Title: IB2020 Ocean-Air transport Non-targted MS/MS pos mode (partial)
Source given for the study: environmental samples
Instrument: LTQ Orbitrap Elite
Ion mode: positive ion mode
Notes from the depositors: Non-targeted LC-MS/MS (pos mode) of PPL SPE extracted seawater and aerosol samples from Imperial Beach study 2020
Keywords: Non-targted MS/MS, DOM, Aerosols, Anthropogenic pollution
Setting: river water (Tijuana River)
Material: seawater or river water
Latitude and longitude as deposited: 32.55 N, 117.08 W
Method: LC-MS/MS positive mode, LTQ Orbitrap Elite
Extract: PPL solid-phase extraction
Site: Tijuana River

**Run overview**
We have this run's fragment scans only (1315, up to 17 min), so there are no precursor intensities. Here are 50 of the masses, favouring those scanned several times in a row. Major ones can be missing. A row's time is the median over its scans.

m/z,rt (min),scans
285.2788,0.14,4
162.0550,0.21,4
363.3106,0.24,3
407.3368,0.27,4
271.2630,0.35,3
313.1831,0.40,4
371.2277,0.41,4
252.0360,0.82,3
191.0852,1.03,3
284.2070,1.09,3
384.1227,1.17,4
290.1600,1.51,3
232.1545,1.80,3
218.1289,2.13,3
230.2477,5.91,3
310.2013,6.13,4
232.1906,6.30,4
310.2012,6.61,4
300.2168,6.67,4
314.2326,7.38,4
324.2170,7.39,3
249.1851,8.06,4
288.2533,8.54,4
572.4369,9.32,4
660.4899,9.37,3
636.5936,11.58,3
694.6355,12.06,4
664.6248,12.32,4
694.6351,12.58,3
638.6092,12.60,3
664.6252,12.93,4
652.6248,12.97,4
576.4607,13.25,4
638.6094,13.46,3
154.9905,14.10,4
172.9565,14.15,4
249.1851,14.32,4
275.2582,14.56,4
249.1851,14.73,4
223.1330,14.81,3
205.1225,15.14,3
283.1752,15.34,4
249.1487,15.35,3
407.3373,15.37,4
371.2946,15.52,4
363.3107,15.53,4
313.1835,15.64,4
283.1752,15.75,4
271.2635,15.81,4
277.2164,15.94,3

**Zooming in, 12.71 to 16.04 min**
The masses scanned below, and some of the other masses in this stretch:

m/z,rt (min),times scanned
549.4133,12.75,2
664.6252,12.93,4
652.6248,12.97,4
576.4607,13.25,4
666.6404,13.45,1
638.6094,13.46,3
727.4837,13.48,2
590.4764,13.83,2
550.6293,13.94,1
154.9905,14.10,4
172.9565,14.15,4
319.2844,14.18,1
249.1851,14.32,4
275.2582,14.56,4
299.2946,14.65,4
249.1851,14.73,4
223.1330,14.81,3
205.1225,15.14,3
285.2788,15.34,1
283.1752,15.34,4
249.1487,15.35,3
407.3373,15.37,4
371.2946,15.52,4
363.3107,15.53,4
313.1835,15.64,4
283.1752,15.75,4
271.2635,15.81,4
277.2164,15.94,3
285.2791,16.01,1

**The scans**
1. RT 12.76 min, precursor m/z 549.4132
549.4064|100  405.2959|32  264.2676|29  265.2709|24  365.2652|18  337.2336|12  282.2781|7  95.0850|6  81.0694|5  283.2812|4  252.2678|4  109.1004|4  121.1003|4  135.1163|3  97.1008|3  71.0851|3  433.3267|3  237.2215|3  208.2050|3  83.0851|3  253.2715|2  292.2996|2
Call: By mass alone: 135.1163 C10H15+, 121.1003 C9H13+, 109.1004 C8H13+, 97.1008 C7H13+, 95.0850 C7H11+, 83.0851 C6H11+, 81.0694 C6H9+, 71.0851 C5H11+. Formula: undetermined. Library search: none.

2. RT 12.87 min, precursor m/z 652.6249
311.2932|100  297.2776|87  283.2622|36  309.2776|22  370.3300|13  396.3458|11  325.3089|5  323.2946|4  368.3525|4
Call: Best ion formula, uncertain: C41H82NO4+.
Annotated peaks: m/z 283.2622 C18H35O2+ | m/z 297.2776 C19H37O2+ | m/z 309.2776 C20H37O2+ | m/z 311.2932 C20H39O2+ | m/z 325.3089 C21H41O2+ | m/z 370.3300 C22H44NO3+ | m/z 396.3458 C24H46NO3+

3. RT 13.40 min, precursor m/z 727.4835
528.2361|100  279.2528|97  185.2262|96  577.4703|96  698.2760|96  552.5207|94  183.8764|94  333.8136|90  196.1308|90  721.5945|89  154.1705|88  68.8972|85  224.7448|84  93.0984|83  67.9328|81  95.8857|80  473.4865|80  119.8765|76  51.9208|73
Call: Best ion formula, uncertain: C45H69NaO4P+. This ion alone may not settle the call.

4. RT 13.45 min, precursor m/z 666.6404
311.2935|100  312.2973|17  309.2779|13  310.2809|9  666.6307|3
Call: Tentative formulas, best first: C42H84NO4+ 0.79. Under C42H84NO4+: fragment formulas: 311.2935 C20H39O2+, 309.2779 C20H37O2+. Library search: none.

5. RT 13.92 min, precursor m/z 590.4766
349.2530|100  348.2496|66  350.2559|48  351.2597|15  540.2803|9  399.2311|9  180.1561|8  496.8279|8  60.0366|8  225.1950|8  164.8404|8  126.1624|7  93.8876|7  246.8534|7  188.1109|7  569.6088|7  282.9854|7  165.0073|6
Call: The ion is C34H65NNaO5+. A better scan would help confirm this. Much of the strong signal is not assigned to this ion.

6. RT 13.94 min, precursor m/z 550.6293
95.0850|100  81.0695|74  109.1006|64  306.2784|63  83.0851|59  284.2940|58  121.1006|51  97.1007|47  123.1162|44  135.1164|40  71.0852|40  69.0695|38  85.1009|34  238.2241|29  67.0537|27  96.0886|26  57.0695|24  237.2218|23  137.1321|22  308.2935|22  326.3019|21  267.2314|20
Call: By mass alone: 137.1321 C10H17+, 135.1164 C10H15+, 123.1162 C9H15+, 121.1006 C9H13+, 109.1006 C8H13+, 97.1007 C7H13+, 95.0850 C7H11+, 85.1009 C6H13+, 83.0851 C6H11+, 81.0695 C6H9+, 71.0852 C5H11+, 69.0695 C5H9+, 67.0537 C5H7+, 57.0695 C4H9+. Tentative formulas, best first: C38H80N+ 0.35. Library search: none.

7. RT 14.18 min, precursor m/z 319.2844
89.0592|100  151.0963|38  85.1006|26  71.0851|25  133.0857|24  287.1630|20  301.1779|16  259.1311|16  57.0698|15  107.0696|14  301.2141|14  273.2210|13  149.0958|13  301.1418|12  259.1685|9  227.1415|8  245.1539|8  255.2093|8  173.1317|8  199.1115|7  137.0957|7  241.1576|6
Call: [M+H]+ of C18H38O4; probably Triethylene Glycol Monododecyl Ether, CCCCCCCCCCCCOCCOCCOCCO or a near isomer. Estimated probability 0.71. Likely class: Organooxygen compounds.
Annotated peaks: m/z 57.0698 C4H9+ | m/z 71.0851 C5H11+ | m/z 85.1006 C6H13+ | m/z 107.0696 C4H11O3+ | m/z 137.0957 C9H13O+ | m/z 151.0963 C6H15O4+
Ranked candidates for C18H38O4 [M+H]+: 42% Triethylene Glycol Monododecyl Ether, CCCCCCCCCCCCOCCOCCOCCO | 58% not listed

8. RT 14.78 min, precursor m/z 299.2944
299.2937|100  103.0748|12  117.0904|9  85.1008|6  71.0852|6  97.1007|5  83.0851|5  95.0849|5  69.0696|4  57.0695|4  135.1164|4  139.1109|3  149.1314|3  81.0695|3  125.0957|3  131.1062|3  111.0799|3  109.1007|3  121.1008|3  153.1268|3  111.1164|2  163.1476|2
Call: [M+H]+ of C19H38O2; a weak lead is Methyl stearate, CCCCCCCCCCCCCCCCCC(=O)OC or something close to it. Estimated probability 0.51. Likely class: Fatty Acyls.
Annotated peaks: m/z 57.0695 C4H9+ | m/z 69.0696 C5H9+ | m/z 71.0852 C5H11+ | m/z 81.0695 C6H9+ | m/z 83.0851 C6H11+ | m/z 85.1008 C6H13+ | m/z 95.0849 C7H11+ | m/z 97.1007 C7H13+ | m/z 103.0748 C5H11O2+ | m/z 109.1007 C8H13+ | m/z 111.0799 C7H11O+ | m/z 111.1164 C8H15+ | m/z 117.0904 C6H13O2+ | m/z 121.1008 C9H13+ | m/z 125.0957 C8H13O+ | m/z 131.1062 C7H15O2+ | m/z 135.1164 C10H15+ | m/z 139.1109 C9H15O+ | m/z 149.1314 C11H17+ | m/z 153.1268 C10H17O+ | m/z 163.1476 C12H19+ | m/z 299.2937 C19H39O2+ (precursor)
Ranked candidates for C19H38O2 [M+H]+: 43% Methyl stearate, CCCCCCCCCCCCCCCCCC(=O)OC | 57% not listed

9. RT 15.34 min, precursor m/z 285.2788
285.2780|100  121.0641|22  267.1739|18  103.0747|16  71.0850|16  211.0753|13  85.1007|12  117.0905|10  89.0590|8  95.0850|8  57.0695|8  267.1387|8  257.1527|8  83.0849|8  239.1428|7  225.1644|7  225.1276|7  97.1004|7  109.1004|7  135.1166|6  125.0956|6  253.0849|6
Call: Likely formula C18H36O2 ([M+H]+, ion C18H37O2+). Estimated probability 0.97. Likely class: Fatty Acyls.
Annotated peaks: m/z 57.0695 C4H9+ | m/z 71.0850 C5H11+ | m/z 83.0849 C6H11+ | m/z 85.1007 C6H13+ | m/z 95.0850 C7H11+ | m/z 97.1004 C7H13+ | m/z 103.0747 C5H11O2+ | m/z 109.1004 C8H13+ | m/z 117.0905 C6H13O2+ | m/z 125.0956 C8H13O+ | m/z 135.1166 C10H15+ | m/z 285.2780 C18H37O2+ (precursor)

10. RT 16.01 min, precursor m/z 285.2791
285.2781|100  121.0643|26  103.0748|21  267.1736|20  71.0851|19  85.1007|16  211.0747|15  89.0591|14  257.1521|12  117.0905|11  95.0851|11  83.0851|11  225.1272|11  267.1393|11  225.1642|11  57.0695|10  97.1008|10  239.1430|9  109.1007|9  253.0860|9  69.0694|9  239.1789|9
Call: Likely formula C18H36O2 ([M+H]+, ion C18H37O2+).

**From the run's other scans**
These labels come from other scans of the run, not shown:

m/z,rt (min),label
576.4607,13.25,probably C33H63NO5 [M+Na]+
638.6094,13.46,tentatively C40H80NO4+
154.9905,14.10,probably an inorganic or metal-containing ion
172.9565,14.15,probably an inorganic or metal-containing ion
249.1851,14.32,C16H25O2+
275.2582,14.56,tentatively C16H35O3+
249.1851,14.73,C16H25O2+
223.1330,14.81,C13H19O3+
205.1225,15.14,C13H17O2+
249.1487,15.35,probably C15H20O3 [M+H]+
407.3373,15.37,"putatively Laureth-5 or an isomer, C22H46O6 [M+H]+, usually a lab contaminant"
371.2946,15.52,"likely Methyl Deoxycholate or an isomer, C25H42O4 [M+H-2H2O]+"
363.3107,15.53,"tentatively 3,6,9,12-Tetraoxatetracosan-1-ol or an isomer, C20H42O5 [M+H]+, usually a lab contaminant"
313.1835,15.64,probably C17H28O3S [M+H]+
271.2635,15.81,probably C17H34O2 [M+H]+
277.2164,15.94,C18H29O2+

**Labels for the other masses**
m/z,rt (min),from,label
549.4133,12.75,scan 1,unlabelled
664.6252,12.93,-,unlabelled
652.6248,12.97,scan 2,tentatively C41H82NO4+
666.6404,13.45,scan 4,unlabelled
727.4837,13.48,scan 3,tentatively C45H69NaO4P+
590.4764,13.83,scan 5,probably C34H65NNaO5+ (the spectrum may be mixed)
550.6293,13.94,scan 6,unlabelled
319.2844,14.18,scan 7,"likely Triethylene Glycol Monododecyl Ether or an isomer, C18H38O4 [M+H]+, usually a lab contaminant"
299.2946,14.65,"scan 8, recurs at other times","tentatively Methyl stearate or an isomer, C19H38O2 [M+H]+ (perhaps background, or a peak's tail)"
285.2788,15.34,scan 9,probably C18H36O2 [M+H]+
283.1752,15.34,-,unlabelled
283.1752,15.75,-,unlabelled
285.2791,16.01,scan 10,probably C18H36O2 [M+H]+